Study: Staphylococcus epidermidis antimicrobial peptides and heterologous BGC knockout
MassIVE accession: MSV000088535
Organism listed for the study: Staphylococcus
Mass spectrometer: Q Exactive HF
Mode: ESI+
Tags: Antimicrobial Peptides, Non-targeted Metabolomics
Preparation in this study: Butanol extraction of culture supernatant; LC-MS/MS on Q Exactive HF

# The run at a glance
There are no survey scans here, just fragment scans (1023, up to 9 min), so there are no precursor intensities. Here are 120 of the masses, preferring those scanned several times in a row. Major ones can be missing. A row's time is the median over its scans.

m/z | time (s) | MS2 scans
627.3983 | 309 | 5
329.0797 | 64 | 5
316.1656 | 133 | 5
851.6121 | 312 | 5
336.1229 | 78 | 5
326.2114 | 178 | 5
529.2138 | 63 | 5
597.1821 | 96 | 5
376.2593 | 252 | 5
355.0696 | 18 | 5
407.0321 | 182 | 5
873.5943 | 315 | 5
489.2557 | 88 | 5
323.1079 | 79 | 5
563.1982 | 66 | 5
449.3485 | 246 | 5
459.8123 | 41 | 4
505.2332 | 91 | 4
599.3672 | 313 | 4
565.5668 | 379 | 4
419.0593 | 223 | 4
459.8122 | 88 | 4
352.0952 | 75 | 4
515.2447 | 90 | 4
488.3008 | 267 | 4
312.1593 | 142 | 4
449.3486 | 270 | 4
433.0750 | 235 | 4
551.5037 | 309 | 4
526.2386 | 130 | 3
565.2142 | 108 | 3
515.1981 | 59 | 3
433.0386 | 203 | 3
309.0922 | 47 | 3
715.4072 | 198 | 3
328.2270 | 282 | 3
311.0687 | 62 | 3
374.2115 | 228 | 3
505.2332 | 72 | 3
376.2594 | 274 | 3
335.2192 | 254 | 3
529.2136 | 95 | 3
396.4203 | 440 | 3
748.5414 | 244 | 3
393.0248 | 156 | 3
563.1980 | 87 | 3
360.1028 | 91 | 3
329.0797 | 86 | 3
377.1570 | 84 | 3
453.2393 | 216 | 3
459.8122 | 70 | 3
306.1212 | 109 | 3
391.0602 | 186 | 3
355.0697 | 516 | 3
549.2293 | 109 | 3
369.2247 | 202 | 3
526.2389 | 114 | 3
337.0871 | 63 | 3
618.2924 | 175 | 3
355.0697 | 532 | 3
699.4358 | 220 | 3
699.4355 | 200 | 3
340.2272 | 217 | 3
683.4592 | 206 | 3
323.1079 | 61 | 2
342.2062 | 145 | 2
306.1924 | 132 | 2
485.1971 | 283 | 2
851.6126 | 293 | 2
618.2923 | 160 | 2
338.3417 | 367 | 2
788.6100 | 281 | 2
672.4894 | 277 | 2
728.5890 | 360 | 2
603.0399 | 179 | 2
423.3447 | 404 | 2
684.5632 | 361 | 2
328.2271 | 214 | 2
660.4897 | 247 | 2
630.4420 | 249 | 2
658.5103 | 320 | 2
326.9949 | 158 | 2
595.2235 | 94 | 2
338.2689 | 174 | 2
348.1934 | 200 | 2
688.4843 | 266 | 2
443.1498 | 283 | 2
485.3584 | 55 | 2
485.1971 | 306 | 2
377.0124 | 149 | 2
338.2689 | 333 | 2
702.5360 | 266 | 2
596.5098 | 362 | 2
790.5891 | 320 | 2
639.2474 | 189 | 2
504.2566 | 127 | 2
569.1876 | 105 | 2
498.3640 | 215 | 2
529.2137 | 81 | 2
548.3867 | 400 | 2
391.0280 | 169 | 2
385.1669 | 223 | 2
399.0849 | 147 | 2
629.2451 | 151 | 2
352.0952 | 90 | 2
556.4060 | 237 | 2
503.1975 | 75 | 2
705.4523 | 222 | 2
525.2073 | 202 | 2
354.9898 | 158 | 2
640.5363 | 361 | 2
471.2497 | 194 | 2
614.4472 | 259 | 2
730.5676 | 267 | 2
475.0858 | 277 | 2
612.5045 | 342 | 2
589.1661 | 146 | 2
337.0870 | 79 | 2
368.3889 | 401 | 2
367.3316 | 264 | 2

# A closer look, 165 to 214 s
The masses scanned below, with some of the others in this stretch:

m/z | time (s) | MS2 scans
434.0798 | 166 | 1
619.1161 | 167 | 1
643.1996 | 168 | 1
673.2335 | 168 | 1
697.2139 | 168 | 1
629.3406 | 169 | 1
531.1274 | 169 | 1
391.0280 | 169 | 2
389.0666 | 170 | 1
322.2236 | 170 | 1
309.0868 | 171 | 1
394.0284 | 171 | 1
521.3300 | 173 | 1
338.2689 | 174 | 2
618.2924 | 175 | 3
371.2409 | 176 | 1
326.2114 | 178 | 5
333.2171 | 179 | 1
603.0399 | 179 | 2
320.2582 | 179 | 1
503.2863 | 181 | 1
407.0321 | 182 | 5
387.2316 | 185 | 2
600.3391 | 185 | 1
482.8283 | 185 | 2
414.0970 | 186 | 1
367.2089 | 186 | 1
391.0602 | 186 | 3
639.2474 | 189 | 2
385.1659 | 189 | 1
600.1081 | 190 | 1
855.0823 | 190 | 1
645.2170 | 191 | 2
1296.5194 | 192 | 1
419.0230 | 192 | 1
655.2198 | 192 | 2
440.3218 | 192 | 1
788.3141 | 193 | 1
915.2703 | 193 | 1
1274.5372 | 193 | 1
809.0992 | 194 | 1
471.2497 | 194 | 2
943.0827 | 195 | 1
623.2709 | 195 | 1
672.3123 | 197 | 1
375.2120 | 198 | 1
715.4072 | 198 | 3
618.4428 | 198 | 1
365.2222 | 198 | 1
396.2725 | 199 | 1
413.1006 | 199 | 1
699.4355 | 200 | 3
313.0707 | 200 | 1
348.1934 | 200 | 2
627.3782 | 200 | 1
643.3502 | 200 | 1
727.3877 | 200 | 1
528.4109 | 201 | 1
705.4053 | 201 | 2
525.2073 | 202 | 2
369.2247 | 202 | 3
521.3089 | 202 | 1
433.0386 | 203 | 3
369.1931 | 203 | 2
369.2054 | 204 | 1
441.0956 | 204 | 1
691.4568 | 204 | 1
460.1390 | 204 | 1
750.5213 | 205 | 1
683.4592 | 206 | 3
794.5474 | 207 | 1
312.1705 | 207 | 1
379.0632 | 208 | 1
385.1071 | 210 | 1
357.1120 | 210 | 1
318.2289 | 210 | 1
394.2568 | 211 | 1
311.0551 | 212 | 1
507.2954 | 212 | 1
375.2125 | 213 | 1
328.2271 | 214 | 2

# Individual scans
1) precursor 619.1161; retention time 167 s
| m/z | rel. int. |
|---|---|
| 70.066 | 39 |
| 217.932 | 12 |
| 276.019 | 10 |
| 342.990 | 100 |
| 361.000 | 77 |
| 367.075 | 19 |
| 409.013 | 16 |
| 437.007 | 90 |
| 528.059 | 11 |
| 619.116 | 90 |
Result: Level 4: C23H24BrFN10O5 | [M+H]+.
Fragment ions:
619.116 = C23H25BrFN10O5+ (precursor)
528.059 = C23H14BrFN10+•
342.990 = C8H8BrN8O3+
276.019 = C5H15BrN3O5+
70.066 = C4H8N+

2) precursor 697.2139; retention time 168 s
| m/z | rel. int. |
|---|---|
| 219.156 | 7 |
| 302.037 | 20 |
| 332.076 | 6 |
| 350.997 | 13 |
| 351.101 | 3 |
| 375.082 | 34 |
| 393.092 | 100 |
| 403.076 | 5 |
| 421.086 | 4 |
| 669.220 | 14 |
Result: C23H40F2N4O16P+ fits the precursor's mass; [M+H]+ of C23H39F2N4O16P. Structure not assigned.
Fragment ions:
669.220 = C22H40F2N4O15P+
219.156 = C12H21F2O+

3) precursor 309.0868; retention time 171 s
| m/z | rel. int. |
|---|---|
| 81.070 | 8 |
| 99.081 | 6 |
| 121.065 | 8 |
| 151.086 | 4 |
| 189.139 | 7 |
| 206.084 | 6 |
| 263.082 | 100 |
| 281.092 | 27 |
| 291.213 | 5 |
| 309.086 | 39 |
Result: Likely Flazin, O=C(O)c1cc2c([nH]c3ccccc32)c(-c2ccc(CO)o2)n1 (C17H12N2O4, [M+H]+). (p = 0.73).
Fragment ions:
309.086 = C17H13N2O4+ (precursor)
281.092 = C16H13N2O3+
263.082 = C16H11N2O2+
Candidates for C17H12N2O4 [M+H]+, with the chance of each:
Flazin, O=C(O)c1cc2c([nH]c3ccccc32)c(-c2ccc(CO)o2)n1 (73%)
other (27%)

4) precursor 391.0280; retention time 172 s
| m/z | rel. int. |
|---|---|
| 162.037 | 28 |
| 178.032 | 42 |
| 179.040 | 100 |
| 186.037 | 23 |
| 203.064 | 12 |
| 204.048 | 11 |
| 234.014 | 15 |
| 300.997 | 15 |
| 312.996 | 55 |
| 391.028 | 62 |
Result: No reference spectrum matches. No formula scored well.

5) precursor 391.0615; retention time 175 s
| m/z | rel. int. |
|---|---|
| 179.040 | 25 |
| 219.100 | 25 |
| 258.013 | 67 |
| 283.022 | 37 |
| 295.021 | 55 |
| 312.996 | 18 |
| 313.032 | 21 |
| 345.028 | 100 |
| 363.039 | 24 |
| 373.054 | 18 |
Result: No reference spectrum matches. No formula scored well.

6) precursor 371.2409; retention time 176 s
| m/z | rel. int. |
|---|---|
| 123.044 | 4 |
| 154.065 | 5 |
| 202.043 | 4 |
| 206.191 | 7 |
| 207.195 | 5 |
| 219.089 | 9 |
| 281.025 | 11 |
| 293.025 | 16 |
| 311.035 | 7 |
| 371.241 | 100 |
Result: Ion formula probably C23H32NO3+. The selected precursor is its M+1 isotope peak.

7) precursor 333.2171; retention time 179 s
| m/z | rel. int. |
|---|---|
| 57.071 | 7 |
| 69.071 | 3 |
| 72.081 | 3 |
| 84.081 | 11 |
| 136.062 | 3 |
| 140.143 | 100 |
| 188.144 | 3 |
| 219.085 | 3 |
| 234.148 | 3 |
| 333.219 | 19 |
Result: C19H29N2O3+; most likely C19H28N2O3 as [M+H]+. No structure assigned. (p = 0.96). Class: Carboxylic acids and derivatives.
Fragment ions:
333.219 = C19H29N2O3+ (precursor)
140.143 = C9H18N+
84.081 = C5H10N+
57.071 = C4H9+

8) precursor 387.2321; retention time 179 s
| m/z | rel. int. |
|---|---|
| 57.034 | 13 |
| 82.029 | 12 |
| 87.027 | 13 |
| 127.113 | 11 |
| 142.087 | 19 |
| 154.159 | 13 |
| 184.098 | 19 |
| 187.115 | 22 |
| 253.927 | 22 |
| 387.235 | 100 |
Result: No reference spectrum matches. No formula scored well. Fragments with one fitting formula: 154.159 C10H20N+, 142.087 C7H12NO2+, 82.029 C4H4NO+.

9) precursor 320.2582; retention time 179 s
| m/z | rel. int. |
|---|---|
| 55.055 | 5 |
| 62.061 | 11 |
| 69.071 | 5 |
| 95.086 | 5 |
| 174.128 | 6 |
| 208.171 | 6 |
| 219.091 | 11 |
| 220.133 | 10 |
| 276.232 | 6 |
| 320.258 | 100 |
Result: [M+H]+ of NAE 18:4, C20H33NO2 (rule-based lipid annotation).
Fragment ions:
320.258 = C20H34NO2+ (precursor)
276.232 = C18H30NO+
220.133 = C13H18NO2+
208.171 = C13H22NO+
174.128 = C12H16N+
95.086 = C7H11+
69.071 = C5H9+
62.061 = C2H8NO+
55.055 = C4H7+

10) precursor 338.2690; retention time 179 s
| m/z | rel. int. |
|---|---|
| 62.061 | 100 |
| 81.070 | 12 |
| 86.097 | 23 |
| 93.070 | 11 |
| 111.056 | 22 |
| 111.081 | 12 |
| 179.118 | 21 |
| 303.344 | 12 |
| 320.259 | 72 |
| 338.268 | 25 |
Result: Likely the lipid NAE 18:3;O (C20H35NO3, [M+H]+). (p = 0.78).
Fragment ions:
338.268 = C20H36NO3+ (precursor)
320.259 = C20H34NO2+
111.081 = C7H11O+
93.070 = C7H9+
86.097 = C5H12N+
81.070 = C6H9+
62.061 = C2H8NO+

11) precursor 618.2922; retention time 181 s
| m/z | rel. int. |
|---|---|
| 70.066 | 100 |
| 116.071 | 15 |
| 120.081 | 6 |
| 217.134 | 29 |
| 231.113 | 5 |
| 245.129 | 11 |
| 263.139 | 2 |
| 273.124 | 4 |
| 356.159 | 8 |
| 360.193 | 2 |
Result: C33H40N5O7+; most likely C33H39N5O7 as [M+H]+. No structure assigned. (p = 0.95).
Fragment ions:
245.129 = C14H17N2O2+
231.113 = C13H15N2O2+
217.134 = C13H17N2O+
120.081 = C8H10N+
116.071 = C5H10NO2+
70.066 = C4H8N+
Candidates for C33H39N5O7 [M+H]+, with the chance of each:
O=C1CCC(C(=O)NC(Cc2ccccc2)C(=O)N2CCCC2C(=O)NC(Cc2ccccc2)C(=O)N2CCCC2C(=O)O)N1 (in silico) (12%)
CC(O)C(=O)NC(Cc1c[nH]c2ccccc12)C(=O)N1CCCC1C(=O)NC(Cc1ccccc1)C(=O)N1CCCC1C(=O)O (in silico) (8%)
other (80%)

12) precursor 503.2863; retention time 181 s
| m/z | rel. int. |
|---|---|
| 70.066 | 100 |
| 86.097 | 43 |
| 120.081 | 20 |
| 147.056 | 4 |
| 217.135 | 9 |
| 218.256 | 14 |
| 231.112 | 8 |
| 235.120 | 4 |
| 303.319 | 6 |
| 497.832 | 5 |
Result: Ion formula probably C26H39N4O6+. The call may need more than this one scan. (p = 0.76).
Fragment ions:
235.120 = C11H15N4O2+
217.135 = C13H17N2O+
120.081 = C8H10N+
86.097 = C5H12N+
70.066 = C4H8N+

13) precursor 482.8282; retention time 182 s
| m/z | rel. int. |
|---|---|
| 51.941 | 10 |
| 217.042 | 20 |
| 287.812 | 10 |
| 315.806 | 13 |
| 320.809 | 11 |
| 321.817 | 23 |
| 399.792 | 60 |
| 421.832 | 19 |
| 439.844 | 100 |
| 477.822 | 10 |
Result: Likely inorganic or metal-containing ion. (p = 0.80)

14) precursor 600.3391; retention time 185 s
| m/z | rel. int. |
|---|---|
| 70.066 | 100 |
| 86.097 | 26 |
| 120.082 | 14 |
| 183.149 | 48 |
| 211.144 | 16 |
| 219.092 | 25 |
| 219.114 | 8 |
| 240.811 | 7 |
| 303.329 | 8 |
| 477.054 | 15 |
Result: C31H46N5O7+; most likely C31H45N5O7 as [M+H]+. No structure assigned. (p = 0.93).
Fragment ions:
219.114 = C12H15N2O2+
219.092 = C15H11N2+
211.144 = C11H19N2O2+
183.149 = C10H19N2O+
120.082 = C8H10N+
86.097 = C5H12N+
70.066 = C4H8N+

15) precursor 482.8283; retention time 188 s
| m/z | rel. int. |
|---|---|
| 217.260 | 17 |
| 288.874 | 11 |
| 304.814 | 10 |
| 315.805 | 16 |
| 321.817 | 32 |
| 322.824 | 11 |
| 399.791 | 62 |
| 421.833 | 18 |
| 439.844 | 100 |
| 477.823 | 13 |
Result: Likely inorganic or metal-containing ion. (p = 0.80)

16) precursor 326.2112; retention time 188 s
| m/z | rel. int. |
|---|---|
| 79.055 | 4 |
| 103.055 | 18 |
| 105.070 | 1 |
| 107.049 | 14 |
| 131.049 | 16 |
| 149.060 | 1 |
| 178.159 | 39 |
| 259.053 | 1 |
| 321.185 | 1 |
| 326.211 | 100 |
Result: Ion formula C21H28NO2+; adduct and structure open. (p = 0.99). Class: Phenylpropanoic acids.
Fragment ions:
326.211 = C21H28NO2+ (precursor)
178.159 = C12H20N+
131.049 = C9H7O+
107.049 = C7H7O+
103.055 = C8H7+
79.055 = C6H7+

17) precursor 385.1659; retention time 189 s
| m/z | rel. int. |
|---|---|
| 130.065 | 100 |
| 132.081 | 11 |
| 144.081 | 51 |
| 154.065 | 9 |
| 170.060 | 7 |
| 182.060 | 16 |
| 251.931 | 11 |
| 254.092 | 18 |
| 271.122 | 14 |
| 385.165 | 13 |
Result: C23H21N4O2+; most likely C23H20N4O2 as [M+H]+. No structure assigned. (p = 0.95). Class: Indoles and derivatives.
Fragment ions:
385.165 = C23H21N4O2+ (precursor)
254.092 = C14H12N3O2+
182.060 = C12H8NO+
170.060 = C11H8NO+
154.065 = C11H8N+
144.081 = C10H10N+
132.081 = C9H10N+
130.065 = C9H8N+
Candidates for C23H20N4O2 [M+H]+, with the chance of each:
O=C1NC(Cc2c[nH]c3ccccc23)C(=O)N2Cc3[nH]c4ccccc4c3CC12 (43%)
O=C1NC(Cc2cc3ccccc3[nH]2)C(=O)N2Cc3[nH]c4ccccc4c3CC12 (10%)
other (47%)

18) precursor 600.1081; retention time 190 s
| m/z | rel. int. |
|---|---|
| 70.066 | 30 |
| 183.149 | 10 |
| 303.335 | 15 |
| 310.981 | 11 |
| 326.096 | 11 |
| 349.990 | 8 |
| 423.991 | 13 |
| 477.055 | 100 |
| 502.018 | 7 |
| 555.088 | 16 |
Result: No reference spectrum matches. No formula scored well. Losses from the precursor: CH3NO to 555.088. Fragments with one fitting formula: 70.066 C4H8N+. Possible markers: 70.066 (proline immonium).

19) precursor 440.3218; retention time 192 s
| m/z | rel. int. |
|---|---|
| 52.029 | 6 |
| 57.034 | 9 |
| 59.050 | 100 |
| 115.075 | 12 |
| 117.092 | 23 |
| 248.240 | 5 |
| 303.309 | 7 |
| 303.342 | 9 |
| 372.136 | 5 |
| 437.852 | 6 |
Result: C21H46NO8+; most likely C21H42O8 as [M+NH4]+. No structure assigned. (p = 0.94). Class: Organooxygen compounds.
Fragment ions:
117.092 = C6H13O2+
115.075 = C6H11O2+
59.050 = C3H7O+
57.034 = C3H5O+
Candidates for C21H42O8 [M+NH4]+, with the chance of each:
CC(O)COC(C)COC(C)COC(C)COC(C)COC(C)COCC1CO1 (in silico) (10%)
CC(=O)COC(C)COC(C)COC(C)COC(C)COC(C)COC(C)CO (in silico) (3%)
other (87%)

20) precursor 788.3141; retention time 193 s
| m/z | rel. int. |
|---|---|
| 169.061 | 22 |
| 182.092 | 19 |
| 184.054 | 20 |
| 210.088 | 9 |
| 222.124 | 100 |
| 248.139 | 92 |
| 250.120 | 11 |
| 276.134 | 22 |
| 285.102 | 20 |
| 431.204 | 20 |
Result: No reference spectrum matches. No formula scored well. Fragments with one fitting formula: 169.061 C7H9N2O3+.

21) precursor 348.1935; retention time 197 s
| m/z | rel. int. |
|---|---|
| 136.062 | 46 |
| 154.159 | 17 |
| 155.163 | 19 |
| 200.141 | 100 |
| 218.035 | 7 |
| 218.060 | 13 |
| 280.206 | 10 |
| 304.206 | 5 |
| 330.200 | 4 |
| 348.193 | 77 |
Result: Ion formula probably C21H27NNaO2+. (p = 0.54).
Fragment ions:
348.193 = C21H27NNaO2+ (precursor)
280.206 = C20H26N+
200.141 = C12H19NNa+
154.159 = C10H20N+
Candidates for C21H27NO2 [M+Na]+, with the chance of each:
2-[2-(4-tert-butylphenyl)ethylamino]-3-phenylpropanoic acid, CC(C)(C)c1ccc(CCNC(Cc2ccccc2)C(=O)O)cc1 (15%)
CC(C)c1ccc(CCCNC(Cc2ccccc2)C(=O)O)cc1 (in silico) (5%)
other (80%)

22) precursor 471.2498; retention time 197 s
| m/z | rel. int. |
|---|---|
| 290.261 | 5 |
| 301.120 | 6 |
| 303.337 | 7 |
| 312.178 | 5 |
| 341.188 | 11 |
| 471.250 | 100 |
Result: Ion formula probably C21H40N2NaO6S+. (p = 0.55).
Fragment ions:
471.250 = C21H40N2NaO6S+ (precursor)
341.188 = C15H30N2NaO3S+
301.120 = C11H22N2NaO4S+
290.261 = C20H34O+•

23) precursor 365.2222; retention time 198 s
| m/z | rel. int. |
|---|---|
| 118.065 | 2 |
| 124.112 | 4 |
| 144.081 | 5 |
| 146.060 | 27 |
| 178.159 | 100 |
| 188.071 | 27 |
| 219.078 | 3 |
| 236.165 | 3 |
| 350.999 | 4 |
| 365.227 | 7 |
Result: Ion formula C23H29N2O2+; adduct and structure open. (p = 0.97).
Fragment ions:
365.227 = C23H29N2O2+ (precursor)
188.071 = C11H10NO2+
178.159 = C12H20N+
146.060 = C9H8NO+
144.081 = C10H10N+
124.112 = C8H14N+

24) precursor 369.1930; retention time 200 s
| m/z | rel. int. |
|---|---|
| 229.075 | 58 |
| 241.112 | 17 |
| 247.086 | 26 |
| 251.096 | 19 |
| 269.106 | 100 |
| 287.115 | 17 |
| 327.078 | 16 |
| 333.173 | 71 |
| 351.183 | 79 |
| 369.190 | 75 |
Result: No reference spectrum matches. No formula scored well. Losses from the precursor: H2O to 351.183, 2 H2O to 333.173.

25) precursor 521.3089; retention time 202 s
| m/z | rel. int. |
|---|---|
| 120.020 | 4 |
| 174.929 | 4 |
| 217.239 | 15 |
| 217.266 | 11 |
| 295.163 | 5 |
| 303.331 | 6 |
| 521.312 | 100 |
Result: Ion formula probably C24H50KO9+. This ion alone may not settle the call.

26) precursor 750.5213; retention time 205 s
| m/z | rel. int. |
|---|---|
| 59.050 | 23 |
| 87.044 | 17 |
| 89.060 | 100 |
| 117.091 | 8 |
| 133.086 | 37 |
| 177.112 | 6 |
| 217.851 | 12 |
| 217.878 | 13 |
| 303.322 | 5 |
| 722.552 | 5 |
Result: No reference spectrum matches. No formula scored well. Fragments with one fitting formula: 133.086 C6H13O3+, 117.091 C6H13O2+, 89.060 C4H9O2+, 87.044 C4H7O2+. Possible markers: 133.086 (polyethylene glycol unit), 89.060 (polyethylene glycol unit).

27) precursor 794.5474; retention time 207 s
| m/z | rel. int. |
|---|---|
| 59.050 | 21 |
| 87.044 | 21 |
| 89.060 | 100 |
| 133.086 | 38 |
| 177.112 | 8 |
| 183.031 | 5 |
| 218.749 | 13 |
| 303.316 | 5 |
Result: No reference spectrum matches. No formula scored well. Fragments with one fitting formula: 133.086 C6H13O3+, 89.060 C4H9O2+, 87.044 C4H7O2+, 59.050 C3H7O+. Possible markers: 133.086 (polyethylene glycol unit), 89.060 (polyethylene glycol unit).

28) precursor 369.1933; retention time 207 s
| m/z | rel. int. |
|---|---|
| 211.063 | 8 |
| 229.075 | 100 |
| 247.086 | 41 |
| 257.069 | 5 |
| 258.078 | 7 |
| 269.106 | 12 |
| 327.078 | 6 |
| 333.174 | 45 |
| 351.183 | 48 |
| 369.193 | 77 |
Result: Likely metal adduct ion. (p = 0.60)

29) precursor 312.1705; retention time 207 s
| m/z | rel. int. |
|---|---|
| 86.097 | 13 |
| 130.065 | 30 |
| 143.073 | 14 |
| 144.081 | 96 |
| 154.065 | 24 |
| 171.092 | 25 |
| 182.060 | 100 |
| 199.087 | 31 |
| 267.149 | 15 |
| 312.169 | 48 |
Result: Ion formula C18H22N3O2+; adduct and structure open. (p = 1.00).
Fragment ions:
312.169 = C18H22N3O2+ (precursor)
267.149 = C17H19N2O+
199.087 = C12H11N2O+
182.060 = C12H8NO+
171.092 = C11H11N2+
154.065 = C11H8N+
144.081 = C10H10N+
143.073 = C10H9N+•
130.065 = C9H8N+
86.097 = C5H12N+

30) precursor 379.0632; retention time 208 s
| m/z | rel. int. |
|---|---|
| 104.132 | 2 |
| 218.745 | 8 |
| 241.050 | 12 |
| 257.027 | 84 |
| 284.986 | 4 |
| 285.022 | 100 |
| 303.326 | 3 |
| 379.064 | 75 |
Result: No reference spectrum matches. Formula candidates: C21H15O5S+ 0.80. Top candidate: [M+H]+ of C21H14O5S. Assuming C21H15O5S+: assigned product ions: 285.022 C15H9O4S+, 257.027 C14H9O3S+, 241.050 C14H9O4+.

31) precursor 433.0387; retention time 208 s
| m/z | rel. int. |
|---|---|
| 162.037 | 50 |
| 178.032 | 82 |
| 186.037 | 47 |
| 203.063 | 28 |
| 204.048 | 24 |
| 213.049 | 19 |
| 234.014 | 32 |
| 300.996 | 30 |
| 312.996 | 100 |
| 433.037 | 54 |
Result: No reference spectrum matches. Formula candidates: C17H19Cl2N2O5S+ 0.40. Losses from the precursor: C5H8O4 to 300.996.

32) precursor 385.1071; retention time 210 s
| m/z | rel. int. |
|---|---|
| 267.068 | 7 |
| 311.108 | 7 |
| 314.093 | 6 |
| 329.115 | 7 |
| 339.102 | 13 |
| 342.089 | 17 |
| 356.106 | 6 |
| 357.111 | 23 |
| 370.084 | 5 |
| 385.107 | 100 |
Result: C24H17O5+; most likely C24H16O5 as [M+H]+. No structure assigned.

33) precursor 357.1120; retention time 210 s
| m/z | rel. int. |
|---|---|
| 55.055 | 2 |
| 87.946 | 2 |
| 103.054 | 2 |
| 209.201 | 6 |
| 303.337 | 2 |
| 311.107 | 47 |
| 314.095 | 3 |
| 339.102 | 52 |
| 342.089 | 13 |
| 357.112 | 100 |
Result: Precursor ion composition C23H17O4+; no structure assigned.
Fragment ions:
357.112 = C23H17O4+ (precursor)
342.089 = C22H14O4+•
339.102 = C23H15O3+
311.107 = C22H15O2+
103.054 = C8H7+

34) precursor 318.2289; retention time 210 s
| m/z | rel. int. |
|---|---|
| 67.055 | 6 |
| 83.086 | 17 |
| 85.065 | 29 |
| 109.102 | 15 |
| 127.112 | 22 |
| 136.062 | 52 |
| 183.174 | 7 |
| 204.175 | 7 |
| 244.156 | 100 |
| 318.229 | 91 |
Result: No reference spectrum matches. Formula candidates: C17H28N5O+ 0.41. Fragments with one fitting formula: 136.062 C5H6N5+, 127.112 C8H15O+, 109.102 C8H13+, 85.065 C5H9O+, 83.086 C6H11+, 67.055 C5H7+. Possible markers: 136.062 (protonated adenine).

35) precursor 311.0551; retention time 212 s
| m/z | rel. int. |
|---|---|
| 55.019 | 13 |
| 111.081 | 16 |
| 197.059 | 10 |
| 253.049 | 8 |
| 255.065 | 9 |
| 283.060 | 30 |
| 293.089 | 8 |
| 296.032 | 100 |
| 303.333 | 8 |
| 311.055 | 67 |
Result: C17H11O6+; most likely C17H10O6 as [M+H]+. No structure assigned. (p = 0.94).
Fragment ions:
311.055 = C17H11O6+ (precursor)
283.060 = C16H11O5+
253.049 = C15H9O4+
197.059 = C13H9O2+
55.019 = C3H3O+
Candidates for C17H10O6 [M+H]+, with the chance of each:
COc1cccc2c1c(O)c1c3c(cc4c(c32)OCO4)C(=O)O1 (10%)
other (90%)

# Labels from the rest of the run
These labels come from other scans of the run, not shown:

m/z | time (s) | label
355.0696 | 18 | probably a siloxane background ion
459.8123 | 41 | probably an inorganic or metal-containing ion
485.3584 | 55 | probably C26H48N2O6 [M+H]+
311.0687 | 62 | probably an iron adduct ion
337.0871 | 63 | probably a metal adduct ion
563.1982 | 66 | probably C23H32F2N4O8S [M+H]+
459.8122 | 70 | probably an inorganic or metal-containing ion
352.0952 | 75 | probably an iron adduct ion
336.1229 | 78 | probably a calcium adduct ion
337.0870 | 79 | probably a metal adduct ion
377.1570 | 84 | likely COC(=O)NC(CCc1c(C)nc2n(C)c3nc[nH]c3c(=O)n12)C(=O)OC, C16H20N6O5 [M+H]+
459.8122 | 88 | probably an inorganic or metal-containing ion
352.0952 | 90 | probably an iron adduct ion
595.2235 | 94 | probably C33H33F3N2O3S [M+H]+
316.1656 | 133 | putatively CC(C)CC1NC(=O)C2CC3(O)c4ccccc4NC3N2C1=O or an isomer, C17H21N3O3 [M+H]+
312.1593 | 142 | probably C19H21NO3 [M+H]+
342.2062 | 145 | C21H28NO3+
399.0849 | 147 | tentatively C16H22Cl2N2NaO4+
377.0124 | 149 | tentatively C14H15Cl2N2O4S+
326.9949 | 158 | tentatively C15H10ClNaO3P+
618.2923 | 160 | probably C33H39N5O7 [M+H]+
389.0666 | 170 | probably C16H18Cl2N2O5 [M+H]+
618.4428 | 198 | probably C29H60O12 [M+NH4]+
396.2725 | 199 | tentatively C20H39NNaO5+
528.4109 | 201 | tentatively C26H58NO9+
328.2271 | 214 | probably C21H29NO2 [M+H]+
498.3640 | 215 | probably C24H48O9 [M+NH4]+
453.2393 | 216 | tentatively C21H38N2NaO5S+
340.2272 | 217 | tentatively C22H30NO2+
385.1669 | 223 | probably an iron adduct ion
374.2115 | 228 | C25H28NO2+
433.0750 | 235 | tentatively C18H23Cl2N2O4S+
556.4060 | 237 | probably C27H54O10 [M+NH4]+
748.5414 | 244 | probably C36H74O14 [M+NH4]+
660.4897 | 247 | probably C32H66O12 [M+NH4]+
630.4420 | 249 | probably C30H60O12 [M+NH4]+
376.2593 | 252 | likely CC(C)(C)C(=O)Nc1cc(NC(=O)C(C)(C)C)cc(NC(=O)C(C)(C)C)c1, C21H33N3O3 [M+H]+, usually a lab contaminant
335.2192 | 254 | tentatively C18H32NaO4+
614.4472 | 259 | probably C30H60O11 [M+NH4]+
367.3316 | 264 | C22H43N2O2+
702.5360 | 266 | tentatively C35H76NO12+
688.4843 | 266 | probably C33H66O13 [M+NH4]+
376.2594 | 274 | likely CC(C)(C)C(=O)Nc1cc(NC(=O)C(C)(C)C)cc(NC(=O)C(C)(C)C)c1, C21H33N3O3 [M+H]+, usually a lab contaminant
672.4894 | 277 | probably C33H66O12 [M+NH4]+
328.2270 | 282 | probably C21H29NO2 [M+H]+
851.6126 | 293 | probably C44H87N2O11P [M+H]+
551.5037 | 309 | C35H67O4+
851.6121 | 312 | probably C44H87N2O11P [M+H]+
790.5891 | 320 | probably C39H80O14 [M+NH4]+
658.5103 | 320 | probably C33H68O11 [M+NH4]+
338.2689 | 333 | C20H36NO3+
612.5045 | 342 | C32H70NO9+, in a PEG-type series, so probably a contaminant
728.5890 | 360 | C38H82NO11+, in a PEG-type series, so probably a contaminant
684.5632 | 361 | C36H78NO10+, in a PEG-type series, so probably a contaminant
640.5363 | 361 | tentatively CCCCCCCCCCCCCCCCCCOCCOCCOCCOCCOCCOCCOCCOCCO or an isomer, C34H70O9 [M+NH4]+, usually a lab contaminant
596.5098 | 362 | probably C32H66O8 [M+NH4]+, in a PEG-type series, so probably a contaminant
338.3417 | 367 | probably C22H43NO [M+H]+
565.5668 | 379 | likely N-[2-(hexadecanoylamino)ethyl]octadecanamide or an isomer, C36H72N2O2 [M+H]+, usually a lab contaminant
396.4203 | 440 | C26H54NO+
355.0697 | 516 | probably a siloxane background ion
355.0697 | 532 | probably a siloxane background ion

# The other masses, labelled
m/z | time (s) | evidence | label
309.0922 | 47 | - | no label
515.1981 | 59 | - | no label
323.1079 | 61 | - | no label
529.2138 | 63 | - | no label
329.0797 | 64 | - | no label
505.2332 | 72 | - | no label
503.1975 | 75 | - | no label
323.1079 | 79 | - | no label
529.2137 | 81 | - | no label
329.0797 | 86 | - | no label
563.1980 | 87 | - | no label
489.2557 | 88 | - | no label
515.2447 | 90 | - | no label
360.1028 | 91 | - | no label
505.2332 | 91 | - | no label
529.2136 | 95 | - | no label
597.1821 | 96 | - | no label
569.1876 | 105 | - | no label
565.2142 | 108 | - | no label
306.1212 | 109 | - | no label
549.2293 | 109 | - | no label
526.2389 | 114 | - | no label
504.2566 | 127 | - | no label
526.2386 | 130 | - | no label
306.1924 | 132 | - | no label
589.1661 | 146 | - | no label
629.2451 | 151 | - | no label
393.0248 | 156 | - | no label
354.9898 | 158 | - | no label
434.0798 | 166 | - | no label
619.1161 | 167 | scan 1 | probably C23H24BrFN10O5 [M+H]+
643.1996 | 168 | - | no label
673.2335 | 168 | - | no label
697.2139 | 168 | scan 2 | probably C23H39F2N4O16P [M+H]+
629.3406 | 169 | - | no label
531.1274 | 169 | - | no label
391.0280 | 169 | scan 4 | no label
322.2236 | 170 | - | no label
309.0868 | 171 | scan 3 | likely Flazin, C17H12N2O4 [M+H]+
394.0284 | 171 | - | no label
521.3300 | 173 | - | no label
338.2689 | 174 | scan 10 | likely NAE 18:3;O, C20H35NO3 [M+H]+
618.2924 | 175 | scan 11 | probably C33H39N5O7 [M+H]+
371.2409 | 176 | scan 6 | perhaps an isotope peak of C23H32NO3+
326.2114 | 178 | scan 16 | C21H28NO2+
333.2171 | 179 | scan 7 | probably C19H28N2O3 [M+H]+
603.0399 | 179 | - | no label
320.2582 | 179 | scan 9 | NAE 18:4, C20H33NO2 [M+H]+
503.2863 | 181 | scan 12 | tentatively C26H39N4O6+
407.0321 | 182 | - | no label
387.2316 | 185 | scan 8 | no label
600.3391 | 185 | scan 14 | probably C31H45N5O7 [M+H]+
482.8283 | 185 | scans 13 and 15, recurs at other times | probably an inorganic or metal-containing ion (perhaps background, or a peak's tail)
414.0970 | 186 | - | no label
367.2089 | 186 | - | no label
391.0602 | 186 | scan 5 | no label
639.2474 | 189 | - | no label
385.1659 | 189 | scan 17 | probably C23H20N4O2 [M+H]+
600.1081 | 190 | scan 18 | no label
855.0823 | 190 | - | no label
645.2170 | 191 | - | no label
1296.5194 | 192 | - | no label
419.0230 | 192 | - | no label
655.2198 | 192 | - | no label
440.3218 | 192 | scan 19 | probably C21H42O8 [M+NH4]+
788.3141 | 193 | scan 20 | no label
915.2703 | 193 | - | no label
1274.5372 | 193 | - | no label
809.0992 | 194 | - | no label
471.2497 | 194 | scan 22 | tentatively C21H40N2NaO6S+
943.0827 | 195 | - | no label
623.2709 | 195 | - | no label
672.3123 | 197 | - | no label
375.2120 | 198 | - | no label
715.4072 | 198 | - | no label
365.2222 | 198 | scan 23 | C23H29N2O2+
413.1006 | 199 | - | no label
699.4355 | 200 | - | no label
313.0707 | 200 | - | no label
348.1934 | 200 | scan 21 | tentatively C21H27NNaO2+
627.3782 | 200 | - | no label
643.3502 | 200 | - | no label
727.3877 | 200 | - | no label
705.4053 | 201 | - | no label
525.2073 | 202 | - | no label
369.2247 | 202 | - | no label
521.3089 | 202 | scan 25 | tentatively C24H50KO9+
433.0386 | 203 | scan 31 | no label
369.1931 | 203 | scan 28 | probably a metal adduct ion
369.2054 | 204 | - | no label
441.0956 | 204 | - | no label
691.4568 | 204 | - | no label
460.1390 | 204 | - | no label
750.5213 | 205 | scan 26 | no label
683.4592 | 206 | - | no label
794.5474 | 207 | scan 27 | no label
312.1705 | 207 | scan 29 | C18H22N3O2+
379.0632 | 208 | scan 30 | no label
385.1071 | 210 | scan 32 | probably C24H16O5 [M+H]+
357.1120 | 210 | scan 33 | C23H17O4+
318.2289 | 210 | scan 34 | no label
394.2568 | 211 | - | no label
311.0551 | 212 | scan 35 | probably C17H10O6 [M+H]+
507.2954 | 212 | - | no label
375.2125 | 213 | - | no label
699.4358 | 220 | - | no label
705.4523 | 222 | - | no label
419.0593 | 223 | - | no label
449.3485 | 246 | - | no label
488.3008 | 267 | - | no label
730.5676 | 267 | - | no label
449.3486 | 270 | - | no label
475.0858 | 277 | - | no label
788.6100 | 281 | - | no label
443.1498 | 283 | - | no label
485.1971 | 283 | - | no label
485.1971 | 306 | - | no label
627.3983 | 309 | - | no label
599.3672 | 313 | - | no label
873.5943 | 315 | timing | probably [M+Na]+ of the molecule that gives 851.6121 (C44H87N2O11P)
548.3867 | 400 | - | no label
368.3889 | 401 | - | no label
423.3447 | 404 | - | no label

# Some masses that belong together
- At 312 s, 2 masses probably come from one molecule, C44H87N2O11P: 851.6121 [M+H]+ and 873.5943 [M+Na]+.